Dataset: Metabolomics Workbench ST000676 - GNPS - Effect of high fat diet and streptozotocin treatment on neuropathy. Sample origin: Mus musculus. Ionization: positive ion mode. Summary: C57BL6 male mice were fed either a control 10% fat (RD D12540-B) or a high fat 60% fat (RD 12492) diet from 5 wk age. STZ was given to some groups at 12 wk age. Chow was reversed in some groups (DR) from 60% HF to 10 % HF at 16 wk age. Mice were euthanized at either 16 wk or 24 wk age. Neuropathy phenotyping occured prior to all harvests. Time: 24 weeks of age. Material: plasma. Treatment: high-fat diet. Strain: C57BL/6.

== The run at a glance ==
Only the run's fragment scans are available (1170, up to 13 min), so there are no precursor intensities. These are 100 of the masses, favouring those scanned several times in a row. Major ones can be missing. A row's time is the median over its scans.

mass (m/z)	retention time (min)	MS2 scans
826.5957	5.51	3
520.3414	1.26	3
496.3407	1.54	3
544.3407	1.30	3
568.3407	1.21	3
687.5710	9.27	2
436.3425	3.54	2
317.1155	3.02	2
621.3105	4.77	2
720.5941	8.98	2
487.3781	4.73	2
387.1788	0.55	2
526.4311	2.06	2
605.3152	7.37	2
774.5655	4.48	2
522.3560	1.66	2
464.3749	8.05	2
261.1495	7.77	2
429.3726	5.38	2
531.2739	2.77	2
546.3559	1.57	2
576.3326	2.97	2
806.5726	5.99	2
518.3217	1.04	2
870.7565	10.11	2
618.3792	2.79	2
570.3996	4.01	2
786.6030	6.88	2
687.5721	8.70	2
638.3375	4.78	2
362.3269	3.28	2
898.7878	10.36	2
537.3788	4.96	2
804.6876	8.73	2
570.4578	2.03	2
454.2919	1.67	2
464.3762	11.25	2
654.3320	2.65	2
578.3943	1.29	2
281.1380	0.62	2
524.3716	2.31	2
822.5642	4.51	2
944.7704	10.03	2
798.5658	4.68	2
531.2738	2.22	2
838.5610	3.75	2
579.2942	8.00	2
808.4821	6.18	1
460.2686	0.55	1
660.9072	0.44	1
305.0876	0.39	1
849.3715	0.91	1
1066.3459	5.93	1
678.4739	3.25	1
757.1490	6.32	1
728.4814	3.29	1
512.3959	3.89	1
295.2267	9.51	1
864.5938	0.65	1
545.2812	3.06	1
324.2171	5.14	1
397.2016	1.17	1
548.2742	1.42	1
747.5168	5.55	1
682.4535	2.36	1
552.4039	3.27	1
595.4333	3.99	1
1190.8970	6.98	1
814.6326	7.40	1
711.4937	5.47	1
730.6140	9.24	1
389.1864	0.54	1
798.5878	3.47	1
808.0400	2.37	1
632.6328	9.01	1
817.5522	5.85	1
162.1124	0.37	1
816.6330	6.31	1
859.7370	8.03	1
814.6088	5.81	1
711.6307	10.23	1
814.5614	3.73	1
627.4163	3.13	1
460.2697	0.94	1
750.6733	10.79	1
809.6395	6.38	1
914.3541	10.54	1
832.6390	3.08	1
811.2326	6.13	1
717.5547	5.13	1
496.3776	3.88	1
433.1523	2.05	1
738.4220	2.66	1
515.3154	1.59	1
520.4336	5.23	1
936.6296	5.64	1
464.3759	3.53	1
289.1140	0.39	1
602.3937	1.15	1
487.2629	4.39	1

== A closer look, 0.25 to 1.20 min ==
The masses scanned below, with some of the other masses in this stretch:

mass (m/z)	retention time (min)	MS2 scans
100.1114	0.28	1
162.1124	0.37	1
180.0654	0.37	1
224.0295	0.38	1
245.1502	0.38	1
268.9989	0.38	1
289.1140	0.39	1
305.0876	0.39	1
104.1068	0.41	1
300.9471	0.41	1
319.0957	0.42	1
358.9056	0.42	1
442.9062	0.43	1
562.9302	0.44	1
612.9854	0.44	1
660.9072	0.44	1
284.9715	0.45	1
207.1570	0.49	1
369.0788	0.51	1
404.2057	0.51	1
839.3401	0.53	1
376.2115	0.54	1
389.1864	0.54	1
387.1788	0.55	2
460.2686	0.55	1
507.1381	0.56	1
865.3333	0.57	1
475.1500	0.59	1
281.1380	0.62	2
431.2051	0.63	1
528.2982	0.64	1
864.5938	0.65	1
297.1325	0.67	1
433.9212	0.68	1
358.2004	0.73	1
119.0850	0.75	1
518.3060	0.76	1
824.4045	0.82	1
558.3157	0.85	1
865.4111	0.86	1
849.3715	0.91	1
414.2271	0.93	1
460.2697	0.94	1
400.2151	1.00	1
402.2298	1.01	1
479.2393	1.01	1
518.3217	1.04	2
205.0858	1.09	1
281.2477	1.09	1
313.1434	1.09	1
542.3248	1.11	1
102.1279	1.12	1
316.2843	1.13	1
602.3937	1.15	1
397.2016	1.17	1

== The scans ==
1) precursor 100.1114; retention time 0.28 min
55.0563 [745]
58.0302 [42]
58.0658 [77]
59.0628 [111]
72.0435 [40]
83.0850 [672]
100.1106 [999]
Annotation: Neutral losses: NH3 to 83.0850. Assigned ions: 83.0850 C6H11+, 58.0658 C3H8N+. Likely Cyclohexylamine, NC1CCCCC1 (C6H13N, [M+H]+).

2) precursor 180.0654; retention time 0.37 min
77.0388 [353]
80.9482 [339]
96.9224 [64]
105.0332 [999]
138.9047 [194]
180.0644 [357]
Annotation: Composition C9H10NO3+; not identified further. Class: Benzene and substituted derivatives.

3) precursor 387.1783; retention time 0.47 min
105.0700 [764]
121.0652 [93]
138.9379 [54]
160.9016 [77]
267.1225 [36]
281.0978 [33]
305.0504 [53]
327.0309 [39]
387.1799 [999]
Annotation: [M+H]+ of C22H26O6; best candidate, uncertain: Cc1ccc(C2OC3COC(c4ccc(C)cc4)OC3C(C(O)CO)O2)cc1. This scan alone may not settle the call.
Possible structures for C22H26O6 [M+H]+ (probability):
Cc1ccc(C2OC3COC(c4ccc(C)cc4)OC3C(C(O)CO)O2)cc1, p=56%
Cc1ccc(COC2OC3COC(c4ccc(C)cc4)OC3C(O)C2O)cc1, p=4%
none of these, p=40%

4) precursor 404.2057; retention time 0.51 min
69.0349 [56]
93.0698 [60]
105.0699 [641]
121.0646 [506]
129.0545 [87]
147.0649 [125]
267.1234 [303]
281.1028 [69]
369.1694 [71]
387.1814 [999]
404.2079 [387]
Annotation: Appears at about the same time as scan 3, and the two masses fit one molecule, C22H26O6, as [M+H]+ there and [M+NH4]+ here. So this ion is probably C22H30NO6+.
Possible structures for C22H26O6 [M+NH4]+ (probability):
Cc1ccc(C2OC3COC(c4ccc(C)cc4)OC3C(C(O)CO)O2)cc1, p=47%
Cc1cccc(C2OC3COC(c4cccc(C)c4)OC3C(C(O)CO)O2)c1, p=6%
Cc1ccccc1C1OC2COC(c3ccccc3C)OC2C(C(O)CO)O1, p=5%
Cc1ccc(C2OCC(C3OC(c4ccc(C)cc4)OC3C(O)CO)O2)cc1, p=4%
none of these, p=38%

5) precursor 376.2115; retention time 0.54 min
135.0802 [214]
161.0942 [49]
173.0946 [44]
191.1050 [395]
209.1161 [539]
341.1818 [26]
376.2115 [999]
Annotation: Fragment formulas: 209.1161 C12H17O3+, 135.0802 C9H11O+. [M+NH4]+ of Bisphenol A (2,3-dihydroxypropyl) glycidyl ether (C21H26O5); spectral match. CC(C)(c1ccc(OCC(O)CO)cc1)c1ccc(OCC2CO2)cc1

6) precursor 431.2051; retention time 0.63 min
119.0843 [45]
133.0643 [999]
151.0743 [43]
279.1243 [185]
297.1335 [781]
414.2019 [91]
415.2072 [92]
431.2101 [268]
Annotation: Fragments: 297.1335 C15H21O6+, 151.0743 C9H11O2+, 133.0643 C9H9O+. Likely formula C24H30O7 ([M+H]+, ion C24H31O7+).

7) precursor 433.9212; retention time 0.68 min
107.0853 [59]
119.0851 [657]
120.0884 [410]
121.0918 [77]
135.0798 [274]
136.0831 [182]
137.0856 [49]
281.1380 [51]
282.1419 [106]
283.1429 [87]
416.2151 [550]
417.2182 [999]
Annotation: Low-mass fragments fit 119.0851 C9H11+, 107.0853 C8H11+.

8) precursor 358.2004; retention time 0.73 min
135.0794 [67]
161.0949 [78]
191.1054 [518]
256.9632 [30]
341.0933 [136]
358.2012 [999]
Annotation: Fragments: 191.1054 C12H15O2+, 161.0949 C11H13O+, 135.0794 C9H11O+. Putatively Bisphenol A diglycidyl ether (C21H24O4, [M+NH4]+): CC(C)(c1ccc(OCC2CO2)cc1)c1ccc(OCC2CO2)cc1

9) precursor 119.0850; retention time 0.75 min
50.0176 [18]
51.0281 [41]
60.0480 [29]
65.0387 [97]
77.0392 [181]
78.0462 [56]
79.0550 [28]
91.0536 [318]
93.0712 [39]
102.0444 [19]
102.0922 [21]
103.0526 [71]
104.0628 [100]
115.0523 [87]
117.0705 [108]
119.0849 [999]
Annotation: Peaks explained: 91.0536 C7H7+, 77.0392 C6H5+. Composition C9H11+; not identified further. Class: Benzene and substituted derivatives.

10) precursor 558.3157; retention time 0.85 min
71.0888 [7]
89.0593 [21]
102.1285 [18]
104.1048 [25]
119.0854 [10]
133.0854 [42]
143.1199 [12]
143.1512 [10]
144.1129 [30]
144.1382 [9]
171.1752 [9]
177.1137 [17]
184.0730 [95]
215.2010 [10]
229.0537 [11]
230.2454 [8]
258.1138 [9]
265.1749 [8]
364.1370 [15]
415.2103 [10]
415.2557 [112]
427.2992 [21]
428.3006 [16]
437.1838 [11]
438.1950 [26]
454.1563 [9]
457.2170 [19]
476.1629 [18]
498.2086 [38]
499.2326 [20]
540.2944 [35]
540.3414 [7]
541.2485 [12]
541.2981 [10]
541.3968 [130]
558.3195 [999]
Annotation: Low-mass fragments fit 144.1382 C8H18NO+, 119.0854 C9H11+, 89.0593 C4H9O2+.

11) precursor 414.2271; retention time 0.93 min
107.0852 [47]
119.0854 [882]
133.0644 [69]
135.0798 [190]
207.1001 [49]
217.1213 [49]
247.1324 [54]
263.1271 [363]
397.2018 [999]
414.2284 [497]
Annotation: Peaks explained: 397.2018 C24H29O5+, 263.1271 C15H19O4+, 135.0798 C9H11O+, 119.0854 C9H11+. Composition C24H32NO5+; not identified further.

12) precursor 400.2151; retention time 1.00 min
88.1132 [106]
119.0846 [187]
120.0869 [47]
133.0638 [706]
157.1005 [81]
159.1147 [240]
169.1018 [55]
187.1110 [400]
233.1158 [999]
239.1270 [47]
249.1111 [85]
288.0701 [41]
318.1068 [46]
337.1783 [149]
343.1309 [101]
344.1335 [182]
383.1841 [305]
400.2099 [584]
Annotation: Peaks explained: 383.1841 C23H27O5+, 337.1783 C22H25O3+, 233.1158 C14H17O3+, 187.1110 C13H15O+, 133.0638 C9H9O+, 119.0846 C9H11+. Likely formula C23H26O5 ([M+NH4]+, ion C23H30NO5+).

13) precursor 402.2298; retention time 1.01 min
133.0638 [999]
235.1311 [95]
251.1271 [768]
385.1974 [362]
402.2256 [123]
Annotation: Peaks explained: 251.1271 C14H19O4+, 133.0638 C9H9O+. Best ion formula, uncertain: C23H32NO5+.

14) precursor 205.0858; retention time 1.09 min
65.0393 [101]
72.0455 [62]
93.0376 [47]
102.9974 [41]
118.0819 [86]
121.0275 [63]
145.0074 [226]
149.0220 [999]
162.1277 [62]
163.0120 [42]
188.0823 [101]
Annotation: Neutral losses: C4H8 to 149.0220. Composition C12H13O3+; not identified further. This scan alone may not settle the call.

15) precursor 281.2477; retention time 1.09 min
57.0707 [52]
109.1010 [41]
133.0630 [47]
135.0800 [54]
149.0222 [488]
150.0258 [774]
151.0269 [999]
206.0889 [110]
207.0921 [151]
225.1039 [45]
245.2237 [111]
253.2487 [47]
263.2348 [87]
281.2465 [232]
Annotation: Best ion formula, uncertain: C18H33O2+. Another ion of the same compound would help confirm this. Some main peaks are unassigned, so the spectrum may be mixed.

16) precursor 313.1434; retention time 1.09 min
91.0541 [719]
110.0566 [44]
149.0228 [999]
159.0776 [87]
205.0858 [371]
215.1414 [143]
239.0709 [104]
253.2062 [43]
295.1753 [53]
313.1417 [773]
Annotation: Best ion formula, uncertain: C19H21O4+. Another ion of the same compound would help confirm this.

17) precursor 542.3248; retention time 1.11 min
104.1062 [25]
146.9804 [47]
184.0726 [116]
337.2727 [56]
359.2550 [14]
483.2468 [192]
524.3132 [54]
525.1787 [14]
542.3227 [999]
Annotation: Neutral losses: H2O to 524.3132. Probably LPC 18:2, C26H50NO7P, as [M+Na]+. Another ion of the same compound would help confirm this.

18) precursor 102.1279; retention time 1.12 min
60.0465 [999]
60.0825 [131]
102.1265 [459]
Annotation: Best ion formula, uncertain: C6H16N+.

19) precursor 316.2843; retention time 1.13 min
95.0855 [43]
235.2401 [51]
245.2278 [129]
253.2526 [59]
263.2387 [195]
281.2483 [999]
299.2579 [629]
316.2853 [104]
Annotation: Fragment formulas: 299.2579 C18H35O3+, 281.2483 C18H33O2+, 253.2526 C17H33O+, 95.0855 C7H11+. Likely formula C18H34O3 ([M+NH4]+, ion C18H38NO3+). Class: Fatty Acyls.
Possible structures for C18H34O3 [M+NH4]+ (probability):
10-Oxooctadecanoic acid, CCCCCCCCC(=O)CCCCCCCCC(=O)O, p=19%
FA 18:1+1O, CCCCCCCCC1OC1CCCCCCCC(=O)O, p=13%
9-Oxooctadecanoic acid, CCCCCCCCCC(=O)CCCCCCCC(=O)O, p=10%
8-oxo-octadecanoic acid, CCCCCCCCCCC(=O)CCCCCCC(=O)O, p=3%
12-Oxooctadecanoic acid, CCCCCCC(=O)CCCCCCCCCCC(=O)O, p=3%
none of these, p=52%

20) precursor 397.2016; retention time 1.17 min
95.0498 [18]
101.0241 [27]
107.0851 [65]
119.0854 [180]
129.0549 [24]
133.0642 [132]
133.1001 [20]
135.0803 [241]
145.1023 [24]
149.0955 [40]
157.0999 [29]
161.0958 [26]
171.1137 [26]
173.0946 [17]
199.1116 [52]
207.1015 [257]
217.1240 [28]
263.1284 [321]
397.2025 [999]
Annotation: Fragment formulas: 263.1284 C15H19O4+, 207.1015 C12H15O3+, 135.0803 C9H11O+. Best ion formula, uncertain: C24H29O5+.
Possible structures for C24H30O6 [M+H-H2O]+ (probability):
Dimethyldibenzylidene sorbitol, Cc1ccc(C2OC3COC(c4ccc(C)c(C)c4)OC3C(C(O)CO)O2)cc1C, p=10%
Cc1cc(C)cc(C2OC3COC(c4cc(C)cc(C)c4)OC3C(C(O)CO)O2)c1, p=3%
none of these, p=87%

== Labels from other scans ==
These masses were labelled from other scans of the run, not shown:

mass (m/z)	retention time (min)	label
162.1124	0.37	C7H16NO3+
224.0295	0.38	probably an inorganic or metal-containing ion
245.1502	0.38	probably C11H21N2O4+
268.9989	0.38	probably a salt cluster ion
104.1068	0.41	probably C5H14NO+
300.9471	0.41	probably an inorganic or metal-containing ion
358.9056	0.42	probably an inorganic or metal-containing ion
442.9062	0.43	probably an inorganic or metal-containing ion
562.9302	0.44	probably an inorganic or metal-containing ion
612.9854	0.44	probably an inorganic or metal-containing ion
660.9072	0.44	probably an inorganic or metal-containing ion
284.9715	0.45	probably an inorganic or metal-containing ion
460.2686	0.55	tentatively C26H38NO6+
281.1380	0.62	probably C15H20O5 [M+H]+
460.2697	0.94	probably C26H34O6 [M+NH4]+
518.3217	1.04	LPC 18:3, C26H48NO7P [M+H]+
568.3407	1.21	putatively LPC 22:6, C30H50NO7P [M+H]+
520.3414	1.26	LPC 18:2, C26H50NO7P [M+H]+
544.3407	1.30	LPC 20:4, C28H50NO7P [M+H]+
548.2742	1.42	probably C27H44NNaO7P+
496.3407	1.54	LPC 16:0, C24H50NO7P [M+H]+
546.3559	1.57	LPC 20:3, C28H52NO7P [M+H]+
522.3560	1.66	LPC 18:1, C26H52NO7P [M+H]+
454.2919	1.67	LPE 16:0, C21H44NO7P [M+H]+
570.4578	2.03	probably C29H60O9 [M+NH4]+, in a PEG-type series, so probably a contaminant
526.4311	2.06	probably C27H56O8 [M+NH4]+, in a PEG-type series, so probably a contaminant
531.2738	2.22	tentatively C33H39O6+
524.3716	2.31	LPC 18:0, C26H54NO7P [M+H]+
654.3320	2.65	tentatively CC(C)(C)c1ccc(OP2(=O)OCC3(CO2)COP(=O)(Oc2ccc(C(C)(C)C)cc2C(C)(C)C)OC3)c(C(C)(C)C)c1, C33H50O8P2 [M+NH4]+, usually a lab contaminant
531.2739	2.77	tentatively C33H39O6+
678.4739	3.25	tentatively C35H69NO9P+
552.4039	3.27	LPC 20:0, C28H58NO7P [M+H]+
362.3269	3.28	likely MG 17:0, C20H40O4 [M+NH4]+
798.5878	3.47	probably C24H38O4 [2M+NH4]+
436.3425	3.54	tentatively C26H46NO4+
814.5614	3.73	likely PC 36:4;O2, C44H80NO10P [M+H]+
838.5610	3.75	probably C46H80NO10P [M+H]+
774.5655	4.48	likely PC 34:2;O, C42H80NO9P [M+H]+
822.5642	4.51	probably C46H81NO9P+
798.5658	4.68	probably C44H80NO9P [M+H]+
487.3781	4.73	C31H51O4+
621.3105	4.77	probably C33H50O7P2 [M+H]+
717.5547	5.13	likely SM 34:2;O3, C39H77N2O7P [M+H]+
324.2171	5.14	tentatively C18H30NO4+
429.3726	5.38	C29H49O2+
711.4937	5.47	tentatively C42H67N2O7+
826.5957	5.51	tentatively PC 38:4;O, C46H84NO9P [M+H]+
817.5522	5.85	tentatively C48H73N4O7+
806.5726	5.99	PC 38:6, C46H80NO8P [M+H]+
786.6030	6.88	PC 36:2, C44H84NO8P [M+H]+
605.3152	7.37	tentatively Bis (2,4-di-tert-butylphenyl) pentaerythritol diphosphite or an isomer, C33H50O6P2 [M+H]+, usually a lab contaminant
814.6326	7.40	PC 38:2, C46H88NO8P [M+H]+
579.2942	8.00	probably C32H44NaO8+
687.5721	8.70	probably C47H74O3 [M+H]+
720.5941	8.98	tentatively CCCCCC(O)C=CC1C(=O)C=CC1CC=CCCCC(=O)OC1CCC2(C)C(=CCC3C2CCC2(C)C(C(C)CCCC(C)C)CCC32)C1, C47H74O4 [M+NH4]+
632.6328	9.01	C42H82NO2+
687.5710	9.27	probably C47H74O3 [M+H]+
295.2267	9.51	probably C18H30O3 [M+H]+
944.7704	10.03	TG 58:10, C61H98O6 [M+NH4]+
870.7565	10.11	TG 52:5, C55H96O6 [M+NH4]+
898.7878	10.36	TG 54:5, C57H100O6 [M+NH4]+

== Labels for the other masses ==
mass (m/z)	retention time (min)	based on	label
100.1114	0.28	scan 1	likely Cyclohexylamine, C6H13N [M+H]+, usually a lab contaminant
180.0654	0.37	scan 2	C9H10NO3+
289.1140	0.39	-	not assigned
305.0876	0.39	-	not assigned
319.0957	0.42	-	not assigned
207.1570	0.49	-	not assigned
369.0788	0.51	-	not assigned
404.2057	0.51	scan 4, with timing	probably [M+NH4]+ of the molecule that gives 387.1788 (C22H26O6)
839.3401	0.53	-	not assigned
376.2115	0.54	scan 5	putatively Bisphenol A (2,3-dihydroxypropyl) glycidyl ether, C21H26O5 [M+NH4]+, usually a lab contaminant
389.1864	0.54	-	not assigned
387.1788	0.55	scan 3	tentatively Cc1ccc(C2OC3COC(c4ccc(C)cc4)OC3C(C(O)CO)O2)cc1, C22H26O6 [M+H]+
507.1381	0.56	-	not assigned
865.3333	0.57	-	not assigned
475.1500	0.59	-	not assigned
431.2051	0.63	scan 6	probably C24H30O7 [M+H]+
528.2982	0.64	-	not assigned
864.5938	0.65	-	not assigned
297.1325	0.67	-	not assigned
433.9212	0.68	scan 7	not assigned
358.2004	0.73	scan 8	putatively Bisphenol A diglycidyl ether, C21H24O4 [M+NH4]+, usually a lab contaminant
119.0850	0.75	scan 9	C9H11+
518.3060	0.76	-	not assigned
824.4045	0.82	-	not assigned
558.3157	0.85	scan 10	not assigned
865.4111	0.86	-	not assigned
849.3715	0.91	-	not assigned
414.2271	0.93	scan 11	C24H32NO5+
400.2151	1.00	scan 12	probably C23H26O5 [M+NH4]+
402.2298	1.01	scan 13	tentatively C23H32NO5+
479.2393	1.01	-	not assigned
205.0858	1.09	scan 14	probably C12H13O3+
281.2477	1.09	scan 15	tentatively C18H33O2+ (the spectrum may be mixed)
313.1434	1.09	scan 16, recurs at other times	tentatively C19H21O4+ (perhaps background, or a peak's tail)
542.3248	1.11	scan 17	likely LPC 18:2, C26H50NO7P [M+Na]+
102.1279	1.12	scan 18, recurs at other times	tentatively C6H16N+ (perhaps background, or a peak's tail)
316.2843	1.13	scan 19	probably C18H34O3 [M+NH4]+
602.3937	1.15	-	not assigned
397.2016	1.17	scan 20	tentatively C24H29O5+
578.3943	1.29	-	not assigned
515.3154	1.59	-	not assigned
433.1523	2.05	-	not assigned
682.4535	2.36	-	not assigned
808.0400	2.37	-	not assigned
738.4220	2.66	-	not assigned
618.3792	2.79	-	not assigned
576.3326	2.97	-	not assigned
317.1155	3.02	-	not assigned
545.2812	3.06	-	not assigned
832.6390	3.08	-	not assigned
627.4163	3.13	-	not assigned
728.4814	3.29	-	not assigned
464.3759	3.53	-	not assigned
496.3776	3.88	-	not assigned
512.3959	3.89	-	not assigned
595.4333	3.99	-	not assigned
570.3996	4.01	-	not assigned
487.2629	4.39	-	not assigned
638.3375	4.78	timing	probably [M+NH4]+ of the molecule that gives 621.3105 (C33H50O7P2)
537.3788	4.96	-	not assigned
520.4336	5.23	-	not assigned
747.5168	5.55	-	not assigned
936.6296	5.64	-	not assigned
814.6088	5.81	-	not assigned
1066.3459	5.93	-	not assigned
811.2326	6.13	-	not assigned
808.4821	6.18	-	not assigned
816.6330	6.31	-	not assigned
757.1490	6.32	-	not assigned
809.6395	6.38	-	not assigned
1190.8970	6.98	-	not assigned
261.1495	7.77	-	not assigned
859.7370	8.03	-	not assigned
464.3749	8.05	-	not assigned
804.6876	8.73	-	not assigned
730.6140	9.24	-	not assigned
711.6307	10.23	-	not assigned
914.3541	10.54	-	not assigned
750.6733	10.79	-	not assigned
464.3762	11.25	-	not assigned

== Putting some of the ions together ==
- At 0.55 min, 2 masses probably come from one molecule, tentatively Cc1ccc(C2OC3COC(c4ccc(C)cc4)OC3C(C(O)CO)O2)cc1 (C22H26O6): 387.1788 [M+H]+ and 404.2057 [M+NH4]+.
- At 4.77 min, 2 masses probably come from one molecule, C33H50O7P2: 621.3105 [M+H]+ and 638.3375 [M+NH4]+.